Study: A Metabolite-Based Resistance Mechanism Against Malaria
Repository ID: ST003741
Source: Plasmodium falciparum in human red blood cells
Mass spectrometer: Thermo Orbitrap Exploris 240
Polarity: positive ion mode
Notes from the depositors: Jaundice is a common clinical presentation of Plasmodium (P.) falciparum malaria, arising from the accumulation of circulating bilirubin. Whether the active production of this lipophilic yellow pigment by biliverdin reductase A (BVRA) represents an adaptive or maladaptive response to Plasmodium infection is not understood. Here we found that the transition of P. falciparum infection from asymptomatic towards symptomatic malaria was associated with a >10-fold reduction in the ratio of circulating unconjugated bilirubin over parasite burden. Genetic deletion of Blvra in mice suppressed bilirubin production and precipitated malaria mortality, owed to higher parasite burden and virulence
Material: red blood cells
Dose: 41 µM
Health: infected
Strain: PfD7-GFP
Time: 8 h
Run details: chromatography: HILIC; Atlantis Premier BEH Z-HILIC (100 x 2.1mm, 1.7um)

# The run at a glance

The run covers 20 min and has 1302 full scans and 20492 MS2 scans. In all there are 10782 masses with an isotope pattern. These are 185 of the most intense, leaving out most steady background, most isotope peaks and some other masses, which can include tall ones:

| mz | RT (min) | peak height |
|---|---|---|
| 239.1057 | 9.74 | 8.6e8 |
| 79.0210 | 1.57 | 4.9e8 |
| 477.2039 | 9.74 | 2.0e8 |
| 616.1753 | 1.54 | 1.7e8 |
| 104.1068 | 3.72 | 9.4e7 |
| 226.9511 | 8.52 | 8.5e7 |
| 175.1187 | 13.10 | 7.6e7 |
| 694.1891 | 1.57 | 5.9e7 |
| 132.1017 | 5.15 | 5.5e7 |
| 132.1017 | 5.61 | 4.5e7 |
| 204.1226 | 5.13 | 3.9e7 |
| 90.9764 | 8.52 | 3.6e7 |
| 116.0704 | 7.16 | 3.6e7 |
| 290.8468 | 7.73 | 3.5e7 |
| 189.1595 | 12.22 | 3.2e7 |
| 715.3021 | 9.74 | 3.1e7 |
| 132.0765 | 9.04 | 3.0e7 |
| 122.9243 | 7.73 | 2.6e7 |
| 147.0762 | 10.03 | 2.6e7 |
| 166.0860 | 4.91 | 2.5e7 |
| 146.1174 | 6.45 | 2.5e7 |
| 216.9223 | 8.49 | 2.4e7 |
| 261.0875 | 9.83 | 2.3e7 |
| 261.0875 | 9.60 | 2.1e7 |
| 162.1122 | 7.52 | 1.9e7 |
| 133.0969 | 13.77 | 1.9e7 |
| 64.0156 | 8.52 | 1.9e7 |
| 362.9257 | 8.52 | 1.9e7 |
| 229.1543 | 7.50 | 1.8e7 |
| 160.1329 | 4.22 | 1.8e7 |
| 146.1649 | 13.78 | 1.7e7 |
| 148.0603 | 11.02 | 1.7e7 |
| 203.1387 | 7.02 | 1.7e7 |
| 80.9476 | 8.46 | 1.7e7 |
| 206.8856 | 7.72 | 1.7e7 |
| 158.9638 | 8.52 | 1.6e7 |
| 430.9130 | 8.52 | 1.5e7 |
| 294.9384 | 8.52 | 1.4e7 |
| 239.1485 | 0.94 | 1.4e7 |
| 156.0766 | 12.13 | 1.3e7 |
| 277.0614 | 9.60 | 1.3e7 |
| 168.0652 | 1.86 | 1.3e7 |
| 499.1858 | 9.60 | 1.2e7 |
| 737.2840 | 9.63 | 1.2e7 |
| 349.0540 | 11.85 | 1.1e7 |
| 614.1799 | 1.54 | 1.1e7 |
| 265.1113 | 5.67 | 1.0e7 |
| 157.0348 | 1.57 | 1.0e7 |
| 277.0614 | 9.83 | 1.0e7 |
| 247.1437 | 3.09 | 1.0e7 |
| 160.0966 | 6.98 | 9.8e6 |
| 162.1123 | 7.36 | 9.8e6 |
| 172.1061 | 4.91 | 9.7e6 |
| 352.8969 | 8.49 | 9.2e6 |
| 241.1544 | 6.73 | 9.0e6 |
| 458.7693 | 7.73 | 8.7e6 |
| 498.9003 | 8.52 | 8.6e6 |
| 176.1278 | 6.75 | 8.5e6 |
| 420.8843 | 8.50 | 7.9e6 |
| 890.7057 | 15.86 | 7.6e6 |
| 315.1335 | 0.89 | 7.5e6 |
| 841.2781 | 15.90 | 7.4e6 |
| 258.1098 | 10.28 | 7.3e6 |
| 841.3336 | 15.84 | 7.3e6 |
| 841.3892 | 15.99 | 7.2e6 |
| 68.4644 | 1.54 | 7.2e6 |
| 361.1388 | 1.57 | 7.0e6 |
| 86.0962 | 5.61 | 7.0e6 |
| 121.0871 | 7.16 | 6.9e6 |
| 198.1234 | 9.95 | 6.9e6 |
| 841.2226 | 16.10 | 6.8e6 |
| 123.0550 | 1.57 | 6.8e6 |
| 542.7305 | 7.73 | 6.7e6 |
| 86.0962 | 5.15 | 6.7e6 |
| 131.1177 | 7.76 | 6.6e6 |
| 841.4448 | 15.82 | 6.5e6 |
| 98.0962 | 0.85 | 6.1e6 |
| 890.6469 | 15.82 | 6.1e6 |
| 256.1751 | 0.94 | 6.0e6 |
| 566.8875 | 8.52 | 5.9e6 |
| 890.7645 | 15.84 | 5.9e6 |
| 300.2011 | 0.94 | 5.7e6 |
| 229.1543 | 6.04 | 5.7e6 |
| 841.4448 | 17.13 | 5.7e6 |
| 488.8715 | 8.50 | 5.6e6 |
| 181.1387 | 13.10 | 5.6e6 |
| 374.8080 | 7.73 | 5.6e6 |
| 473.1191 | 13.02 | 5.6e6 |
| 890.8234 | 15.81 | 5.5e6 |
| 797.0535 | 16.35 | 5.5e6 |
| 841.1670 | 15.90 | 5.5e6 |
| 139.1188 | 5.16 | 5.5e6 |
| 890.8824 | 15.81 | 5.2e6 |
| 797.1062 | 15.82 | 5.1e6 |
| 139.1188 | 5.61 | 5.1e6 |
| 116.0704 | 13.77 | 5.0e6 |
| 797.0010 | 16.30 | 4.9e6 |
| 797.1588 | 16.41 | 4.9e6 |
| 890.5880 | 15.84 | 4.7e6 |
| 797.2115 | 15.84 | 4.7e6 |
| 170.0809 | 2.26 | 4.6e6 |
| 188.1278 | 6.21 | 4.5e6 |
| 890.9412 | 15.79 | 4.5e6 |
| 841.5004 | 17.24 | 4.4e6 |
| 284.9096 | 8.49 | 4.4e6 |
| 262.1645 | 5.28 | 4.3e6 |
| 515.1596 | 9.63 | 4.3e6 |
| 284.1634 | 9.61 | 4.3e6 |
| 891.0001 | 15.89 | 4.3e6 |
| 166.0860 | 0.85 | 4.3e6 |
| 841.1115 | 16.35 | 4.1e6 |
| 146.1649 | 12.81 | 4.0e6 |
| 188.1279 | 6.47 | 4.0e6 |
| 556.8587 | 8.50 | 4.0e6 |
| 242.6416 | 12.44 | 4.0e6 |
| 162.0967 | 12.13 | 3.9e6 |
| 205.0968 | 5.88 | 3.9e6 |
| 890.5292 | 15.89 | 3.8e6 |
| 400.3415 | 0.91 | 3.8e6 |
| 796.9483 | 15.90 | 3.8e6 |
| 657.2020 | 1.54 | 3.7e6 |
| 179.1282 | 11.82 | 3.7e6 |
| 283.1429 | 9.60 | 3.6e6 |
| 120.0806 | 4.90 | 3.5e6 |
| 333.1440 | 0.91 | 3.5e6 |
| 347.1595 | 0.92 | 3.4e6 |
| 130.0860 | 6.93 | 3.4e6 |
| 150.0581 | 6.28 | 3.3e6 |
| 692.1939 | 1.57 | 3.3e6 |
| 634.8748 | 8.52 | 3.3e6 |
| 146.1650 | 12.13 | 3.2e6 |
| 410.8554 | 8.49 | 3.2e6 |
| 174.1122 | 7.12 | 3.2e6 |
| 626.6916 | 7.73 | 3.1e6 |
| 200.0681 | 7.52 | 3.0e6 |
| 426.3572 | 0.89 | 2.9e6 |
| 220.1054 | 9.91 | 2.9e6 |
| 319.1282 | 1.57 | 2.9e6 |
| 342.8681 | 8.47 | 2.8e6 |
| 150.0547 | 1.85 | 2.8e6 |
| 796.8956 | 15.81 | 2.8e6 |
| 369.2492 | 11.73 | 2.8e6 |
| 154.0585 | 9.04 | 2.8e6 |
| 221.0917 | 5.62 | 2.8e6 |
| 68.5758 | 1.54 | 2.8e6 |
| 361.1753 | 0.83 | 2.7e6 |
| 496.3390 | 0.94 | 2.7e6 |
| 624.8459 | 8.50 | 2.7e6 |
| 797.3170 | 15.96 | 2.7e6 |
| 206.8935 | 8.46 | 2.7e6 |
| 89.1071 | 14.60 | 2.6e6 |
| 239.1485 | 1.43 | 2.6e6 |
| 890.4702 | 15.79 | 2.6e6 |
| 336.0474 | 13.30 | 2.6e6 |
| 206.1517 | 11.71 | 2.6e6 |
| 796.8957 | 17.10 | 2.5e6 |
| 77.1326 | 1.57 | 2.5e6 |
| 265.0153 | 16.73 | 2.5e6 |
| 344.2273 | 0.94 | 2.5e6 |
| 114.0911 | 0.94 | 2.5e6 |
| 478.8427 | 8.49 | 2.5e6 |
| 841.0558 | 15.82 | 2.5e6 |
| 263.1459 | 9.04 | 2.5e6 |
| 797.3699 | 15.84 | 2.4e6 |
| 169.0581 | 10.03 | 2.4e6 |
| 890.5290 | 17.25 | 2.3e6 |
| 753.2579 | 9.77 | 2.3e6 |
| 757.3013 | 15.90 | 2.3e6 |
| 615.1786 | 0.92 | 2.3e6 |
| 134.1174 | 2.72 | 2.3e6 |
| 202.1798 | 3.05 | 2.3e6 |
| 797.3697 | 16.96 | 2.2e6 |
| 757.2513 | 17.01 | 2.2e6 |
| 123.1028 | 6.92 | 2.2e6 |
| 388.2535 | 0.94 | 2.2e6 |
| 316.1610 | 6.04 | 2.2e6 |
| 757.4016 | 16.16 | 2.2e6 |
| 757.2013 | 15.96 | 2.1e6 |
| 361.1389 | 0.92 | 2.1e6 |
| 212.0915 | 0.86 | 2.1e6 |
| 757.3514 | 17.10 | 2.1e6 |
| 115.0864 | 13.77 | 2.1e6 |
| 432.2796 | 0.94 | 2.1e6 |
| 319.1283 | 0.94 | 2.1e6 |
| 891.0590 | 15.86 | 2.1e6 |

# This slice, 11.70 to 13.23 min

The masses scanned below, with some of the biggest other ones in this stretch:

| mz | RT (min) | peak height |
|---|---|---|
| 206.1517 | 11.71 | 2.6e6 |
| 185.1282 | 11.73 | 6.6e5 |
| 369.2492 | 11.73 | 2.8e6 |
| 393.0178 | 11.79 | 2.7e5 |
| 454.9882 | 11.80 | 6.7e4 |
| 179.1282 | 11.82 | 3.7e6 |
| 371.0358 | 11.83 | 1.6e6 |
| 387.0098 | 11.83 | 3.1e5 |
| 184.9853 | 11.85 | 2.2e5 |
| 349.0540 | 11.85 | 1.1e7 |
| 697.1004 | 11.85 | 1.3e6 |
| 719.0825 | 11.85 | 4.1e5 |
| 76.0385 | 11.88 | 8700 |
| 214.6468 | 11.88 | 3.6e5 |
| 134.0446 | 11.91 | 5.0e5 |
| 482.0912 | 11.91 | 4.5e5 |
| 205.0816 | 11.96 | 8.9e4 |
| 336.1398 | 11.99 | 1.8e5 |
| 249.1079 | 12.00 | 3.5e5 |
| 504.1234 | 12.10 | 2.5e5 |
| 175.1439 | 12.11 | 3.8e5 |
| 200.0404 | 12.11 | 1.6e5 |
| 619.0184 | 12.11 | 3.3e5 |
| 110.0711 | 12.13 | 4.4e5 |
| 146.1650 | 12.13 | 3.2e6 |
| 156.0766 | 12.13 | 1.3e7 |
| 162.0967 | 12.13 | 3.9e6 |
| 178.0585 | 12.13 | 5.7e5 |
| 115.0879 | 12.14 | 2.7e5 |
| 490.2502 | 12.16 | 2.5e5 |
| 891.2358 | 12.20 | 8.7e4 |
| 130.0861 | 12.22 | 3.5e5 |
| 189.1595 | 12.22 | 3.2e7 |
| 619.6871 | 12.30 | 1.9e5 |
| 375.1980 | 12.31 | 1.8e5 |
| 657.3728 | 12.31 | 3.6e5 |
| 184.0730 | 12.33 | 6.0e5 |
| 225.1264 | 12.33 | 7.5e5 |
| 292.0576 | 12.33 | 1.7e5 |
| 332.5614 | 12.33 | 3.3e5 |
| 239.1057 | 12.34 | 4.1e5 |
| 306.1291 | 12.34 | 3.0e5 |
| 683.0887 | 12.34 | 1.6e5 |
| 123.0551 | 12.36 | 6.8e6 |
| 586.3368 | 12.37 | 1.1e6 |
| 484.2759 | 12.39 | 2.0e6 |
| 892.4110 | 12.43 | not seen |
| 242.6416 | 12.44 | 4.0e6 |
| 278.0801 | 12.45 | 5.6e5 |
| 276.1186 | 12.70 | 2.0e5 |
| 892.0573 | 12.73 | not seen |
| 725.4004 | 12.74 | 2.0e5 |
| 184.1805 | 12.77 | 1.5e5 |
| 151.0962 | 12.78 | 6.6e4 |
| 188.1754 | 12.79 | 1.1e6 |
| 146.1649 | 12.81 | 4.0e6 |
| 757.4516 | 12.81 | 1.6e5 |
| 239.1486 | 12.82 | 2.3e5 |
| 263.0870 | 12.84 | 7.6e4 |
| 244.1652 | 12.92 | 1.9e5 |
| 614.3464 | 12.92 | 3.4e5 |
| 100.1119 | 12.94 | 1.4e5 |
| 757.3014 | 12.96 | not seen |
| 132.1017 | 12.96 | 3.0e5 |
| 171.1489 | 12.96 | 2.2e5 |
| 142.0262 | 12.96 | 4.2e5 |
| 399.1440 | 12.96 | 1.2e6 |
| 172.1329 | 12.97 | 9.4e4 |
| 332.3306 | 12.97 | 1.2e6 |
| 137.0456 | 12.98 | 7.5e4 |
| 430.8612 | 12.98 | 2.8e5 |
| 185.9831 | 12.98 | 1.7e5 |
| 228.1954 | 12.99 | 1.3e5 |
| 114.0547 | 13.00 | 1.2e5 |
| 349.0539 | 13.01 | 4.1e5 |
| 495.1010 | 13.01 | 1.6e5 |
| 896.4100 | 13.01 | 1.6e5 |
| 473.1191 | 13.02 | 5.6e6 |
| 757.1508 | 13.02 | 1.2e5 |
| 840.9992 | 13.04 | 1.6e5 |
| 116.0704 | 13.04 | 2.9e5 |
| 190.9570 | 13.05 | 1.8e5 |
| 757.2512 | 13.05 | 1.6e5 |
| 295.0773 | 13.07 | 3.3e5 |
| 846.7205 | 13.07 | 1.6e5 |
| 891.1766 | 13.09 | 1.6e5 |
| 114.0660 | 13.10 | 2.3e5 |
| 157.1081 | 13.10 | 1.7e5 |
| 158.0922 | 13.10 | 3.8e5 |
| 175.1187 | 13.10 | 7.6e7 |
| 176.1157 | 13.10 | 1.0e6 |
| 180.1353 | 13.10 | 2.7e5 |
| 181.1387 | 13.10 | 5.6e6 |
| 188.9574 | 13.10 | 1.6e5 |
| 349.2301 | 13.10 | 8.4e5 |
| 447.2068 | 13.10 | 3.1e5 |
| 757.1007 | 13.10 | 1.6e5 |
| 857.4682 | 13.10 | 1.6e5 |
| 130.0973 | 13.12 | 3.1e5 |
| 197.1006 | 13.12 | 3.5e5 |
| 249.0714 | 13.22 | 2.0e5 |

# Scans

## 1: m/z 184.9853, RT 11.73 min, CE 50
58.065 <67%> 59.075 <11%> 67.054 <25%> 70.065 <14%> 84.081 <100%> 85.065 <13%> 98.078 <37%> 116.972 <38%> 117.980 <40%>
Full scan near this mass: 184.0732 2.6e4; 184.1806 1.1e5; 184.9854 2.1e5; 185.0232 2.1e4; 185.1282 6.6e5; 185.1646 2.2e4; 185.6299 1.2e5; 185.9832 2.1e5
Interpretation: Likely inorganic or metal-containing ion. A better scan would help confirm this. The spectrum may be mixed.

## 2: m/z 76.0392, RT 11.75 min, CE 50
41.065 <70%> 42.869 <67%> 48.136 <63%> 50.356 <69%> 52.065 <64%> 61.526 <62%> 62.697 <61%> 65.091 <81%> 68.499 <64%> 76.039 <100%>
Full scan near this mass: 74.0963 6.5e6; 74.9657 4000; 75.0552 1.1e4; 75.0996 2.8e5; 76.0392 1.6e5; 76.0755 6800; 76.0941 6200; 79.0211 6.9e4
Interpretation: Tentative composition C2H6NO2+. Some main peaks are unassigned, so the spectrum may be mixed.

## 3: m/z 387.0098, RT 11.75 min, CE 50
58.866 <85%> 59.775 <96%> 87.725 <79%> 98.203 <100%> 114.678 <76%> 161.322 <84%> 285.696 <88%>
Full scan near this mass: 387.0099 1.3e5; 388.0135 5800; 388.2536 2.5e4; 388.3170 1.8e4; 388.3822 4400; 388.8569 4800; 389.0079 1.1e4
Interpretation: The ion is C10H13KN4O8P+. Another ion of the same compound would help confirm this. Some main peaks are unassigned, so the spectrum may be mixed.

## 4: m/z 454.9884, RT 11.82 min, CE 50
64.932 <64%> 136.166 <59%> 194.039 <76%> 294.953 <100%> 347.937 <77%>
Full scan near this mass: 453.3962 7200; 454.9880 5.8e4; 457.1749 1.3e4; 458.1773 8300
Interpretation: Likely inorganic or metal-containing ion.

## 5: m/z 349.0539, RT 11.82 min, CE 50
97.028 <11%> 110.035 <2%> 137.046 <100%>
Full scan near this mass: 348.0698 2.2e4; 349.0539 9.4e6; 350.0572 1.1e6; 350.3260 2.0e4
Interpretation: Appears at about the same time as scan 3, and the two masses fit one molecule, C10H13N4O8P, as [M+K]+ there and [M+H]+ here. Inosine-5'-monophosphate, C10H13N4O8P, [M+H]+, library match (level 2). SMILES O=P(O)(O)OCC1OC(n2cnc3c(O)ncnc32)C(O)C1O. Compound class: Purine nucleotides.
Peaks:
  m/z 97.028 C5H5O2+
  m/z 110.035 C4H4N3O+
  m/z 137.046 C5H5N4O+ (*n1cnc2c(O)ncnc21)

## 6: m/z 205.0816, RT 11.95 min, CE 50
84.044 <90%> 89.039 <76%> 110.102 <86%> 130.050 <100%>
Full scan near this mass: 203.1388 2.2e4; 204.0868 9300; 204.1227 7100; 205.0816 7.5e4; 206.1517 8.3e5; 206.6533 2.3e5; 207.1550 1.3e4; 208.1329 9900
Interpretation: The ion is C7H13N2O5+. Likely class: Carboxylic acids and derivatives.
Candidates for C7H12N2O5 [M+H]+, with the chance of each:
  glycyl-glutamate, NCC(=O)NC(CCC(=O)O)C(=O)O, p=0.44
  Glutamylglycine, NC(CCC(=O)NCC(=O)O)C(=O)O, p=0.33
  other, p=0.23
Peaks:
  m/z 84.044 C4H6NO+ loss of C3H7NO4
  m/z 130.050 C5H8NO3+ loss of C2H5NO2

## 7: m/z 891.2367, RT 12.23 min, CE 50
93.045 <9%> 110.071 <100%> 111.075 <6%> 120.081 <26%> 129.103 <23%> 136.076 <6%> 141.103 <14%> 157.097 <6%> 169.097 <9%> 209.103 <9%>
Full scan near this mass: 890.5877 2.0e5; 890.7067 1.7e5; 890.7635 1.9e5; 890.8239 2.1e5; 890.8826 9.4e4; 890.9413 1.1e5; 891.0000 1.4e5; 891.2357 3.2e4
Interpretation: By mass alone: 169.097 C8H13N2O2+, 157.097 C7H13N2O2+, 136.076 C8H10NO+, 129.103 C6H13N2O+, 120.081 C8H10N+, 110.071 C5H8N3+, 93.045 C5H5N2+. No confident formula. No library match. The spectrum may be mixed.

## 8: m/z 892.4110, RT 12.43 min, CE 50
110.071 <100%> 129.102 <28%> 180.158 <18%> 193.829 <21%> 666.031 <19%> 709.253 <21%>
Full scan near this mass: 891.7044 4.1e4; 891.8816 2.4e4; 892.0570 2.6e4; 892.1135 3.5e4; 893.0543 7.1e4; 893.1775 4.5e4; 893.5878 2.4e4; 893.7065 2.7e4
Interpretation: By mass alone: 129.102 C6H13N2O+, 110.071 C5H8N3+. No confident formula. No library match.

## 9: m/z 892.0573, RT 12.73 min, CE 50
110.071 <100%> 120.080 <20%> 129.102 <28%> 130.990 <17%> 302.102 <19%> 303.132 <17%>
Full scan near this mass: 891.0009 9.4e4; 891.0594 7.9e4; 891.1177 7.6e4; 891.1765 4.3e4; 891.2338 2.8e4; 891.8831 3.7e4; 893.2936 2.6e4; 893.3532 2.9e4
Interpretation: By mass alone: 129.102 C6H13N2O+, 120.080 C8H10N+, 110.071 C5H8N3+. No confident formula. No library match.

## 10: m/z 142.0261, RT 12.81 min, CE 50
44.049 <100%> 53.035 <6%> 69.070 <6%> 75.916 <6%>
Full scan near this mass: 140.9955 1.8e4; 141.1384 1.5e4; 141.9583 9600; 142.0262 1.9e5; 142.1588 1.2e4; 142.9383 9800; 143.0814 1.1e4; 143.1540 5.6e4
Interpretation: The ion is C2H9NO4P+.
Candidates for C2H8NO4P [M+H]+, with the chance of each:
  Ethanolamine phosphate, NCCOP(=O)(O)O, p=0.43
  other, p=0.57
Peaks:
  m/z 44.049 C2H6N+ loss of H3PO4

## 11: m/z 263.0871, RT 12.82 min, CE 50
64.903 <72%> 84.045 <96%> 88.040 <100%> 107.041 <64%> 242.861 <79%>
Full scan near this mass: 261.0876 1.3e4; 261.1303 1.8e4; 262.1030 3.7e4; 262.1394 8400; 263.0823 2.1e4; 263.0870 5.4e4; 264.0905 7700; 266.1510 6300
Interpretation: Tentative composition C9H15N2O7+. Some main peaks are unassigned, so the spectrum may be mixed.

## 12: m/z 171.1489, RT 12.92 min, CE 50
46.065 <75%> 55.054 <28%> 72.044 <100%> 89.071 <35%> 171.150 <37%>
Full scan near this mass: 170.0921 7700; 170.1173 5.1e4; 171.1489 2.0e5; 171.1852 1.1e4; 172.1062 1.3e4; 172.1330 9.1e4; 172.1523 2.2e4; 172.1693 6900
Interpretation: C9H19N2O+; most likely C9H18N2O as [M+H]+. No structure assigned. Likely class: Organic carbonic acids and derivatives.
Candidates for C9H18N2O [M+H]+, with the chance of each:
  3-Cyclohexyl-1,1-dimethylurea, CN(C)C(=O)NC1CCCCC1, p=0.31
  other, p=0.69
Peaks:
  m/z 46.065 C2H8N+ loss of C7H11NO
  m/z 55.054 C4H7+ loss of C5H12N2O
  m/z 72.044 C3H6NO+ loss of C6H13N
  m/z 89.071 C3H9N2O+ loss of C6H10
  m/z 171.150 C9H19N2O+ (precursor)

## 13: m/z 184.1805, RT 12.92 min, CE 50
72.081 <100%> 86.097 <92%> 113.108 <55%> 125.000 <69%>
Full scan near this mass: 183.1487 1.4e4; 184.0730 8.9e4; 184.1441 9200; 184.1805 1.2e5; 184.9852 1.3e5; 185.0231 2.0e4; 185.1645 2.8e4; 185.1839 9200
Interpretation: The ion is C10H22N3+.
Peaks:
  m/z 72.081 C4H10N+ loss of C6H12N2
  m/z 86.097 C5H12N+ loss of C5H10N2
  m/z 113.108 C6H13N2+ loss of C4H9N

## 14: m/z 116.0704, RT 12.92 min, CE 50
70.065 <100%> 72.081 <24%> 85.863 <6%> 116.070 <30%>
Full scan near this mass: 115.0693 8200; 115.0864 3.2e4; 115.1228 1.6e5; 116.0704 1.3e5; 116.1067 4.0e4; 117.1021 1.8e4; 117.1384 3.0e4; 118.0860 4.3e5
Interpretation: The ion is C5H10NO2+. Likely class: Carboxylic acids and derivatives. Possibly formed in the source.
Peaks:
  m/z 70.065 C4H8N+ loss of CH2O2
  m/z 72.081 C4H10N+ loss of CO2
  m/z 116.070 C5H10NO2+ (precursor)

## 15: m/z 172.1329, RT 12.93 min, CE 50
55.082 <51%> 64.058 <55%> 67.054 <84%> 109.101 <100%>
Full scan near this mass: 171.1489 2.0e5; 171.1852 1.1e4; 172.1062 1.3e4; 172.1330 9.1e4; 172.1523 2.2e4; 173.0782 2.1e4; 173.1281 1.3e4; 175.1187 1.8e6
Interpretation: The ion is C9H18NO2+.
Peaks:
  m/z 67.054 C5H7+ loss of C4H11NO2
  m/z 109.101 C8H13+ loss of CH5NO2

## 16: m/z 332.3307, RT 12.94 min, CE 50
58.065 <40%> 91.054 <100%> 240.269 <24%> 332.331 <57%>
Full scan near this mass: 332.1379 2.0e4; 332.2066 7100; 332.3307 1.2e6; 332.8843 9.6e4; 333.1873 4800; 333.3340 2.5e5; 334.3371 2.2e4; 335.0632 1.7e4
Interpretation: Benzyl-dimethyl-tetradecylammonium, CCCCCCCCCCCCCC[N+](C)(C)Cc1ccccc1 or a close isomer (C23H42N, [M]+). Likely class: Benzene and substituted derivatives.
Peaks:
  m/z 58.065 C3H8N+
  m/z 91.054 C7H7+
  m/z 240.269 C16H34N+ loss of C7H8
  m/z 332.331 C23H42N+ (precursor)

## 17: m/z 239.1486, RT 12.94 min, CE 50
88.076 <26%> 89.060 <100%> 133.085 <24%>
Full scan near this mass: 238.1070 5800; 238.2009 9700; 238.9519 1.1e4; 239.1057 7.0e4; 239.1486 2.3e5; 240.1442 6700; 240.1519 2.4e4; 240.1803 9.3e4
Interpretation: The ion is C10H23O6+.
Candidates for C10H22O6 [M+H]+, with the chance of each:
  pentaethylene glycol, OCCOCCOCCOCCOCCO, p=0.46
  other, p=0.54
Peaks:
  m/z 89.060 C4H9O2+ loss of C6H14O4
  m/z 133.085 C6H13O3+ loss of C4H10O3

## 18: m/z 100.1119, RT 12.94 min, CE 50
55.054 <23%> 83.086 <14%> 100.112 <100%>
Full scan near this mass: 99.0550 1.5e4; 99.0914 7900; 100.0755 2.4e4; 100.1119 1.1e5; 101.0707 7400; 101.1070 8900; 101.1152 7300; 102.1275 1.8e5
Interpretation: The ion is C6H14N+.
Peaks:
  m/z 55.054 C4H7+ loss of C2H7N
  m/z 83.086 C6H11+ loss of NH3
  m/z 100.112 C6H14N+ (precursor)

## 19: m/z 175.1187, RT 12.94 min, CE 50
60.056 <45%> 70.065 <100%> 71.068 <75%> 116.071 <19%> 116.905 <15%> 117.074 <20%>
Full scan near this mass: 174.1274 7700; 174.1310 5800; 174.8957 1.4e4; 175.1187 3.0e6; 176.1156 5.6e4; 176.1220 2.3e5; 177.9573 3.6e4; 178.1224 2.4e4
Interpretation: Arginine, NC(N)=NCCCC(N)C(=O)O; C6H14N4O2, [M+H]+. No standard was run. Likely class: Carboxylic acids and derivatives.
Candidates for C6H14N4O2 [M+H]+, with the chance of each:
  Arginine, NC(N)=NCCCC(N)C(=O)O, p=0.91
  other, p=0.09
Peaks:
  m/z 70.065 C4H8N+ loss of C2H7N3O2
  m/z 116.071 C5H10NO2+ (*CCCC(N)C(=O)O)

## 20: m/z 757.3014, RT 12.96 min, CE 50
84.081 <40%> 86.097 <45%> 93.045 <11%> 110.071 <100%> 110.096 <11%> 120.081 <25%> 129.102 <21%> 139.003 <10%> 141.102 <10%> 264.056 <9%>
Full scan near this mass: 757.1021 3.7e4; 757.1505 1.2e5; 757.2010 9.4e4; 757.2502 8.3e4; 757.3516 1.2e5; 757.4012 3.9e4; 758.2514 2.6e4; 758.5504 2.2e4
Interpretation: The ion is best explained as C23H51F2N4O21+.
Peaks:
  m/z 84.081 C5H10N+
  m/z 86.097 C5H12N+
  m/z 110.071 C5H8N3+
  m/z 110.096 C7H12N+
  m/z 129.102 C6H13N2O+
  m/z 141.102 C7H13N2O+

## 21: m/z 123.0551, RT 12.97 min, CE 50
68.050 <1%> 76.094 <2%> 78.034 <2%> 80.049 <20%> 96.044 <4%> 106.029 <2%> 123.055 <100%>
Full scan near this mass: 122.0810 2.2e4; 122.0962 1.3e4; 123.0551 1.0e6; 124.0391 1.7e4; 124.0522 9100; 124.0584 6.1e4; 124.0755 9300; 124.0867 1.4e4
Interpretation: Likely Nicotinamide, NC(=O)c1cccnc1 (C6H6N2O, [M+H]+). Likely class: Pyridines and derivatives.
Candidates for C6H6N2O [M+H]+, with the chance of each:
  Nicotinamide, NC(=O)c1cccnc1, p=0.71
  other, p=0.29
Peaks:
  m/z 78.034 C5H4N+ loss of CH3NO
  m/z 80.049 C5H6N+ loss of HNCO
  m/z 96.044 C5H6NO+ loss of HCN
  m/z 106.029 C6H4NO+ loss of NH3
  m/z 123.055 C6H7N2O+ (precursor)

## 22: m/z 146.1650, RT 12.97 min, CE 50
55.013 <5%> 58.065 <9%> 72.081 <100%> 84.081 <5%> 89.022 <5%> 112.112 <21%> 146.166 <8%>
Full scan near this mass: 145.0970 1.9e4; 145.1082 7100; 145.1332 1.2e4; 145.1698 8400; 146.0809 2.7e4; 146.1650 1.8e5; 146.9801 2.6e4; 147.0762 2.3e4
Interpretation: [M+H]+ of C7H19N3; probably spermidine, NCCCCNCCCN or a near isomer. Likely class: Organonitrogen compounds.
Candidates for C7H19N3 [M+H]+, with the chance of each:
  spermidine, NCCCCNCCCN, p=0.45
  other, p=0.55
Peaks:
  m/z 58.065 C3H8N+ loss of C4H12N2
  m/z 72.081 C4H10N+ loss of C3H10N2
  m/z 146.166 C7H20N3+ (precursor)

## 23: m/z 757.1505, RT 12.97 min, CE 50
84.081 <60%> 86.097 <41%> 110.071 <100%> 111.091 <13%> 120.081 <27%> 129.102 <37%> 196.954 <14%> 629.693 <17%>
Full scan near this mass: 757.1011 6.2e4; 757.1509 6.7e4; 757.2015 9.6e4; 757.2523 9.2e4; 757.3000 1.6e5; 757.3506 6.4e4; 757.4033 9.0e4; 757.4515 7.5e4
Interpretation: Candidate ion formulas, none certain: C23H32F3N4O21+, score 1.00. Top candidate: [M+H]+ of C23H31F3N4O21. Assuming C23H32F3N4O21+: assigned product ions: 129.102 C6H13N2O+, 111.091 C6H11N2+, 86.097 C5H12N+, 84.081 C5H10N+. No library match. The spectrum may be mixed.

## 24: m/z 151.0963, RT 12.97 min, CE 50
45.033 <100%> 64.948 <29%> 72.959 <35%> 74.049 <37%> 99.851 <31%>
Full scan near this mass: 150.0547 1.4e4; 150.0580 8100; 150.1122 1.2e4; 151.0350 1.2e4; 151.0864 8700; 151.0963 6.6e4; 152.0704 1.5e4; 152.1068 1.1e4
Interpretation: C6H15O4+; most likely C6H14O4 as [M+H]+. No structure assigned. Some main peaks are unassigned, so the spectrum may be mixed.

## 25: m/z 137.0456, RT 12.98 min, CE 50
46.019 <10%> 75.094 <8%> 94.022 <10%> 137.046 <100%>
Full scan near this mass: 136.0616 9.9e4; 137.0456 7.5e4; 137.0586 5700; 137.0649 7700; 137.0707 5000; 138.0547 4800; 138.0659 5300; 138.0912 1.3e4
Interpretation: Tentative composition C5H5N4O+. Possibly formed in the source.

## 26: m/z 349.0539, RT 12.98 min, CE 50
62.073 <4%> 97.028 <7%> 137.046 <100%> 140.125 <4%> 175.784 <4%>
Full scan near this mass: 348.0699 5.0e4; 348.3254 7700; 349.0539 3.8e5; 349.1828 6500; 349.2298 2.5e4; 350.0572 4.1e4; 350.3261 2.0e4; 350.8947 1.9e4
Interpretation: [M+H]+ of C10H13N4O8P; a weak lead is Inosine-5'-monophosphate, O=c1nc[nH]c2c1ncn2C1OC(COP(=O)(O)O)C(O)C1O or something close to it.
Candidates for C10H13N4O8P [M+H]+, with the chance of each:
  Inosine-5'-monophosphate, O=c1nc[nH]c2c1ncn2C1OC(COP(=O)(O)O)C(O)C1O, p=0.49
  Inosine 2'-phosphate, O=c1nc[nH]c2c1ncn2C1OC(CO)C(O)C1OP(=O)(O)O, p=0.05
  O=P(O)(O)OCC1OC(n2cnc3nc(O)ncc32)C(O)C1O, p=0.03
  other, p=0.43
Peaks:
  m/z 97.028 C5H5O2+
  m/z 137.046 C5H5N4O+

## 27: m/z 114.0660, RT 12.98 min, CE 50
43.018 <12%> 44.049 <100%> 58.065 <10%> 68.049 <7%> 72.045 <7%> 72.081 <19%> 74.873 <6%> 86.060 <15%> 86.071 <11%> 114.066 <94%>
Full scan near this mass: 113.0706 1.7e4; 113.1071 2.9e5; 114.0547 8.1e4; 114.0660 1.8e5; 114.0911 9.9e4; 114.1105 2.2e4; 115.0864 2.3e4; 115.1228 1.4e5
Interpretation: Likely Creatinine, CN1CC(=O)NC1=N (C4H7N3O, [M+H]+). Likely class: Carboxylic acids and derivatives. The spectrum may be mixed.
Candidates for C4H7N3O [M+H]+, with the chance of each:
  Creatinine, CN1CC(=O)NC1=N, p=0.87
  other, p=0.13
Peaks:
  m/z 43.018 C2H3O+ loss of C2H5N3
  m/z 44.049 C2H6N+ loss of C2H2N2O
  m/z 58.065 C3H8N+ loss of CN2O
  m/z 72.045 C3H6NO+ loss of CH2N2
  m/z 86.071 C3H8N3+ loss of CO
  m/z 114.066 C4H8N3O+ (precursor)

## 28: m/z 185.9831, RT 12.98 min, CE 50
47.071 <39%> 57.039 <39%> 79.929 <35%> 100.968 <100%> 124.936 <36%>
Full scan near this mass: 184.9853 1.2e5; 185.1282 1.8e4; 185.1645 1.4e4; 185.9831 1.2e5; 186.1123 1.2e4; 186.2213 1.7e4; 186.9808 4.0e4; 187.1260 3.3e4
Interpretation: Likely inorganic or metal-containing ion.

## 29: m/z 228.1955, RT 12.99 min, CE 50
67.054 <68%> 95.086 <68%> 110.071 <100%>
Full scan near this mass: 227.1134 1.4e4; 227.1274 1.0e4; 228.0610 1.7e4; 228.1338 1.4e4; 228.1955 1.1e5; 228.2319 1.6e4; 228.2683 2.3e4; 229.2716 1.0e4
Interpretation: The ion is C13H26NO2+.
Peaks:
  m/z 67.054 C5H7+ loss of C8H19NO2
  m/z 95.086 C7H11+ loss of C6H15NO2

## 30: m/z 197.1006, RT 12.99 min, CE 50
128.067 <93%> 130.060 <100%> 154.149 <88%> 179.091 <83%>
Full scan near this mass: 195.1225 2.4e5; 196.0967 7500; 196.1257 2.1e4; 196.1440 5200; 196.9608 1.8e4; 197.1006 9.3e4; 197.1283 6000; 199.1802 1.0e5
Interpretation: Comes out with scan 19, and the two masses fit one molecule, C6H14N4O2, as [M+H]+ there and [M+Na]+ here. That would make the ion C6H14N4NaO2+.
Candidates for C6H14N4O2 [M+Na]+, with the chance of each:
  Hexanedihydrazide, NNC(=O)CCCCC(=O)NN, p=0.14
  other, p=0.86
Peaks:
  m/z 130.060 C4H8N3O2+ loss of C2H6NNa

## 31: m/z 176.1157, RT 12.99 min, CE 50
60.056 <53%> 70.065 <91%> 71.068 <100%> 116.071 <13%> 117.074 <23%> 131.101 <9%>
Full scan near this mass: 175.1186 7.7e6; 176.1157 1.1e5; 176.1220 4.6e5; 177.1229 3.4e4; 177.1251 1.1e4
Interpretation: By mass alone: 116.071 C5H10NO2+, 70.065 C4H8N+. No confident formula. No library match. The spectrum may be mixed.

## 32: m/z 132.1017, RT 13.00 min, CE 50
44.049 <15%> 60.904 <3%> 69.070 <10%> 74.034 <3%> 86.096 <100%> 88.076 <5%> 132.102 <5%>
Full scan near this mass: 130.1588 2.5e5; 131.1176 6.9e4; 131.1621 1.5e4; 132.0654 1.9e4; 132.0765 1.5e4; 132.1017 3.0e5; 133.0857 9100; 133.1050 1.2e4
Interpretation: [M+H]+ of C6H13NO2; probably Leucine, CC(C)CC(N)C(=O)O or a near isomer. Likely class: Carboxylic acids and derivatives.
Peaks:
  m/z 44.049 C2H6N+ loss of C4H8O2
  m/z 69.070 C5H9+ loss of CH5NO2
  m/z 86.096 C5H12N+ loss of CH2O2
  m/z 88.076 C4H10NO+ loss of C2H4O
  m/z 132.102 C6H14NO2+ (precursor)

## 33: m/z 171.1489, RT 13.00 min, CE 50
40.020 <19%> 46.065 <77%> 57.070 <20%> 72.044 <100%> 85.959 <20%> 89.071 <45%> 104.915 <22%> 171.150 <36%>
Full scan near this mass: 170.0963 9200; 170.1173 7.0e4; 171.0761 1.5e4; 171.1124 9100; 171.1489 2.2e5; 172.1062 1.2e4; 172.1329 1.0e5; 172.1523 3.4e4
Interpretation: Likely 3-Cyclohexyl-1,1-dimethylurea, CN(C)C(=O)NC1CCCCC1 (C9H18N2O, [M+H]+). Likely class: Organic carbonic acids and derivatives.
Candidates for C9H18N2O [M+H]+, with the chance of each:
  3-Cyclohexyl-1,1-dimethylurea, CN(C)C(=O)NC1CCCCC1, p=0.87
  other, p=0.13
Peaks:
  m/z 46.065 C2H8N+ loss of C7H11NO
  m/z 57.070 C4H9+ loss of C5H10N2O
  m/z 72.044 C3H6NO+ loss of C6H13N
  m/z 89.071 C3H9N2O+ loss of C6H10
  m/z 171.150 C9H19N2O+ (precursor)

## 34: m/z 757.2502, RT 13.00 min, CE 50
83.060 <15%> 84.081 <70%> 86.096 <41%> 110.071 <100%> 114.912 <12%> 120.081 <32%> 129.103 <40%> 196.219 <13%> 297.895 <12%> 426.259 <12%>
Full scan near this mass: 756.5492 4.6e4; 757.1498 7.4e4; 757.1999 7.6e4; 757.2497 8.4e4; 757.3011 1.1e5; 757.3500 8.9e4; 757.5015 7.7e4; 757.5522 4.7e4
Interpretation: By mass alone: 120.081 C8H10N+, 110.071 C5H8N3+, 86.096 C5H12N+, 84.081 C5H10N+, 83.060 C4H7N2+. No confident formula. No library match. The spectrum may be mixed.

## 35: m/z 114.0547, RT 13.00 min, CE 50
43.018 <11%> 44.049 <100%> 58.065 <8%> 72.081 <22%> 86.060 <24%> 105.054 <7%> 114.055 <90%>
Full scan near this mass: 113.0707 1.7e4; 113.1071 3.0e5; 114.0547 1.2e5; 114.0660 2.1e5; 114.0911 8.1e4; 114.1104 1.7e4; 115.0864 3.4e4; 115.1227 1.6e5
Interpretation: The ion is C5H8NO2+. The spectrum may be mixed.
Candidates, with the chance of each:
  N-acetylalanine, CC(=O)NC(C)C(=O)O as [M+H-H2O]+, p=0.27
  1-methylpyrrole-2,4-diol, Cn1cc(O)cc1O as [M+H]+, p=0.04
  other, p=0.69
Peaks:
  m/z 43.018 C2H3O+ loss of C3H5NO
  m/z 44.049 C2H6N+ loss of C3H2O2
  m/z 58.065 C3H8N+ loss of C2O2
  m/z 86.060 C4H8NO+ loss of CO
  m/z 114.055 C5H8NO2+ (precursor)

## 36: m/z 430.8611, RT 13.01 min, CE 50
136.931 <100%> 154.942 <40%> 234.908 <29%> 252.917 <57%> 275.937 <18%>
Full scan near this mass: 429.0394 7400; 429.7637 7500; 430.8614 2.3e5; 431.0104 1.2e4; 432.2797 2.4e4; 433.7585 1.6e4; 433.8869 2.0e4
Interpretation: Likely inorganic or metal-containing ion.

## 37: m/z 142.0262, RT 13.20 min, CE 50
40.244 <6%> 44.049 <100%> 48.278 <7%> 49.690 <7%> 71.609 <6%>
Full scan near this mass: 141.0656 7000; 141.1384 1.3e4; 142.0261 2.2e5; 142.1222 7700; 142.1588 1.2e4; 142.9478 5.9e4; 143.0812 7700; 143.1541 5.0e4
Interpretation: [M+H]+ of C2H8NO4P; best candidate, uncertain: Ethanolamine phosphate, NCCOP(=O)(O)O. A better scan would help confirm this.
Candidates for C2H8NO4P [M+H]+, with the chance of each:
  Ethanolamine phosphate, NCCOP(=O)(O)O, p=0.56
  other, p=0.44
Peaks:
  m/z 44.049 C2H6N+ loss of H3PO4

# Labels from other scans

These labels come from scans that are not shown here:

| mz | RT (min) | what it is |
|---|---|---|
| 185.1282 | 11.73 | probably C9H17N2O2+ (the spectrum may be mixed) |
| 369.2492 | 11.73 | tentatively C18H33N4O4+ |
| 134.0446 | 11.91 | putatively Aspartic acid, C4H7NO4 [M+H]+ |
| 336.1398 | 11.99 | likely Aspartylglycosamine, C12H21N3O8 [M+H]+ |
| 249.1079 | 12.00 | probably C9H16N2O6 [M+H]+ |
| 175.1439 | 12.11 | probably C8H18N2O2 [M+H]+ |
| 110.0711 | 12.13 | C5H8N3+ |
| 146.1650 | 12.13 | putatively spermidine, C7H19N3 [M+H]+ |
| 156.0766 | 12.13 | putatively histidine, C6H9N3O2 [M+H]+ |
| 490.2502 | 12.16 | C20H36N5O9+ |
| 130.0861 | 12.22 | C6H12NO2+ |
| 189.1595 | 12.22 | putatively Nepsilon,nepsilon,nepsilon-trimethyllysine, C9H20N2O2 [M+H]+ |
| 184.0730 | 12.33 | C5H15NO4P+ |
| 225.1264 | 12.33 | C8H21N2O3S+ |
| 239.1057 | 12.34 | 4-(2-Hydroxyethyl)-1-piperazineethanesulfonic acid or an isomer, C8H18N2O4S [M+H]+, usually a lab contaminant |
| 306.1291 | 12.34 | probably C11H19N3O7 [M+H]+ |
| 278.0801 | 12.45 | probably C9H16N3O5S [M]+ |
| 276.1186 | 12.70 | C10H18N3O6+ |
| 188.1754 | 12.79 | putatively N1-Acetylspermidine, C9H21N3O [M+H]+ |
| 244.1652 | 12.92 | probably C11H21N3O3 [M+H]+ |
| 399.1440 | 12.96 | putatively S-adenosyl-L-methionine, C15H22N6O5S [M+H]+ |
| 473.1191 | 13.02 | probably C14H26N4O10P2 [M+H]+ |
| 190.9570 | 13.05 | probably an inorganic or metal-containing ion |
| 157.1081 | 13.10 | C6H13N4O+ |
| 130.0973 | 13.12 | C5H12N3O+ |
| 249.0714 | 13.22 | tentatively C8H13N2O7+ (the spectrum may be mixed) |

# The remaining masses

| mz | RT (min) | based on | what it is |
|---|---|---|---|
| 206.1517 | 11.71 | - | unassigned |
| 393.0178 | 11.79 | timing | probably [M+2Na-H]+ of the molecule that gives 349.0540 (putatively Inosine-5'-monophosphate) |
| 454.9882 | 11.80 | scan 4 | probably an inorganic or metal-containing ion |
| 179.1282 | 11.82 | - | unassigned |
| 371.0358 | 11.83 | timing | probably [M+Na]+ of the molecule that gives 349.0540 (putatively Inosine-5'-monophosphate) |
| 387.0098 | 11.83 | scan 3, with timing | probably [M+K]+ of the molecule that gives 349.0540 (putatively Inosine-5'-monophosphate) |
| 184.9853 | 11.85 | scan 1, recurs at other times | probably an inorganic or metal-containing ion (perhaps background, or a peak's tail) |
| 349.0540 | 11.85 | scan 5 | putatively Inosine-5'-monophosphate, C10H13N4O8P [M+H]+ |
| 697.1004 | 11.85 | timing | probably [2M+H]+ of the molecule that gives 349.0540 (putatively Inosine-5'-monophosphate) |
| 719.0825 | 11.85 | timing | probably [2M+Na]+ of the molecule that gives 349.0540 (putatively Inosine-5'-monophosphate) |
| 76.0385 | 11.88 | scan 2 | tentatively C2H6NO2+ (the spectrum may be mixed) |
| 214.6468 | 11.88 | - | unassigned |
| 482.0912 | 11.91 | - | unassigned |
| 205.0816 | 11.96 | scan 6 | C7H13N2O5+ |
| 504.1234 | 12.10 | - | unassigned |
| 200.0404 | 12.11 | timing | probably [M+2Na-H]+ of the molecule that gives 156.0766 (putatively histidine) |
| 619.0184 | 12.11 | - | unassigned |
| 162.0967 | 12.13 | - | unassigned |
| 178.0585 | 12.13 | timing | probably [M+Na]+ of the molecule that gives 156.0766 (putatively histidine) |
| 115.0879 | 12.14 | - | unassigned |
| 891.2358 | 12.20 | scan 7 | unassigned |
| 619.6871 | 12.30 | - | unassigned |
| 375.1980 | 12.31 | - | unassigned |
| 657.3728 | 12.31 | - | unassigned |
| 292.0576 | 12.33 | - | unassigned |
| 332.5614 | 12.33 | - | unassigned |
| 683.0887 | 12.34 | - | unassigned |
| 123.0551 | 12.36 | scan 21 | likely Nicotinamide, C6H6N2O [M+H]+ |
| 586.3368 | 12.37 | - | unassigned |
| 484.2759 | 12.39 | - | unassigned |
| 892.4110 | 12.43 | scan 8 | unassigned |
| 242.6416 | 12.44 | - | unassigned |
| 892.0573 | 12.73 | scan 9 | unassigned |
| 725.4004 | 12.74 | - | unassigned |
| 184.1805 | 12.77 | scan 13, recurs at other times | C10H22N3+ (perhaps background, or a peak's tail) |
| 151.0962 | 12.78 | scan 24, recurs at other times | probably C6H14O4 [M+H]+ (the spectrum may be mixed) (perhaps background, or a peak's tail) |
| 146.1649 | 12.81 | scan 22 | likely spermidine or an isomer, C7H19N3 [M+H]+ |
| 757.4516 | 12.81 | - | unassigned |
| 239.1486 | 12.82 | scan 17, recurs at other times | C10H23O6+ (perhaps background, or a peak's tail) |
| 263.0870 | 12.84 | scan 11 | tentatively C9H15N2O7+ (the spectrum may be mixed) |
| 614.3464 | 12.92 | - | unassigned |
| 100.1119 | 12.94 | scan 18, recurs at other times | C6H14N+ (perhaps background, or a peak's tail) |
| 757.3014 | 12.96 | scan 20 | C23H51F2N4O21+ (not in the survey scan, so doubtful) |
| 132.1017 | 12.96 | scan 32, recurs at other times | likely Leucine or an isomer, C6H13NO2 [M+H]+ (perhaps background, or a peak's tail) |
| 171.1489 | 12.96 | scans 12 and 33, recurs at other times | likely 3-Cyclohexyl-1,1-dimethylurea, C9H18N2O [M+H]+ (perhaps background, or a peak's tail) |
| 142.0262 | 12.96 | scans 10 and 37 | tentatively Ethanolamine phosphate, C2H8NO4P [M+H]+ |
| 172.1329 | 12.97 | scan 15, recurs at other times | C9H18NO2+ (perhaps background, or a peak's tail) |
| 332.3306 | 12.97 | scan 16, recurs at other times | Benzyl-dimethyl-tetradecylammonium or an isomer, C23H42N [M]+, usually a lab contaminant (perhaps background, or a peak's tail) |
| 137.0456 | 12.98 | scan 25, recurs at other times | tentatively C5H5N4O+ (perhaps background, or a peak's tail) |
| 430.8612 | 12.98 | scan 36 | probably an inorganic or metal-containing ion |
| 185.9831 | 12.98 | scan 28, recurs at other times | probably an inorganic or metal-containing ion (perhaps background, or a peak's tail) |
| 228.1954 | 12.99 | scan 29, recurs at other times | C13H26NO2+ (perhaps background, or a peak's tail) |
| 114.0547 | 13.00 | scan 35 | C5H8NO2+ (the spectrum may be mixed) |
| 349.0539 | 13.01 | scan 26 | tentatively Inosine-5'-monophosphate or an isomer, C10H13N4O8P [M+H]+ |
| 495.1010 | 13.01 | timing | probably [M+Na]+ of the molecule that gives 473.1191 (C14H26N4O10P2) |
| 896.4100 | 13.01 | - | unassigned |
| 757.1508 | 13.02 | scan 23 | unassigned |
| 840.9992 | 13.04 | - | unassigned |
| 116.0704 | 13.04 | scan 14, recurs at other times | C5H10NO2+ (perhaps background, or a peak's tail) |
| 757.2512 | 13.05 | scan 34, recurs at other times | unassigned (perhaps background, or a peak's tail) |
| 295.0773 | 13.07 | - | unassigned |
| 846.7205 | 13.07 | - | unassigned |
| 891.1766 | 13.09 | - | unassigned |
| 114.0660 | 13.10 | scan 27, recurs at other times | likely Creatinine, C4H7N3O [M+H]+ (the spectrum may be mixed) (perhaps background, or a peak's tail) |
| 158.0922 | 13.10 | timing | probably [M+H-NH3]+ of the molecule that gives 175.1187 (Arginine) |
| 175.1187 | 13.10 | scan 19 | Arginine, C6H14N4O2 [M+H]+ |
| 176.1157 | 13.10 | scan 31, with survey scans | probably an isotope peak of 175.1187 |
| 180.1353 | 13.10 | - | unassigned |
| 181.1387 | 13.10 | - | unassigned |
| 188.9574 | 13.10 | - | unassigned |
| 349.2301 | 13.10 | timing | probably [2M+H]+ of the molecule that gives 175.1187 (Arginine) |
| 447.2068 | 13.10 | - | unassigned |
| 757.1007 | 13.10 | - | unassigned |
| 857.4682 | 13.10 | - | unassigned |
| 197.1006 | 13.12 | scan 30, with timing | probably [M+Na]+ of the molecule that gives 175.1187 (Arginine) |

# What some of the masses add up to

- At 11.85 min, 6 masses probably come from one molecule, putatively Inosine-5'-monophosphate (C10H13N4O8P): 349.0540 [M+H]+, 371.0358 [M+Na]+, 387.0098 [M+K]+, 393.0178 [M+2Na-H]+, 697.1004 [2M+H]+ and 719.0825 [2M+Na]+.
- At 12.13 min, 3 masses probably come from one molecule, putatively histidine (C6H9N3O2): 156.0766 [M+H]+, 178.0585 [M+Na]+ and 200.0404 [M+2Na-H]+.
- At 13.02 min, 2 masses probably come from one molecule, C14H26N4O10P2: 473.1191 [M+H]+ and 495.1010 [M+Na]+.
- At 13.10 min, 4 masses probably come from one molecule, Arginine (C6H14N4O2): 175.1187 [M+H]+, 197.1006 [M+Na]+, 349.2301 [2M+H]+ and 158.0922 [M+H-NH3]+.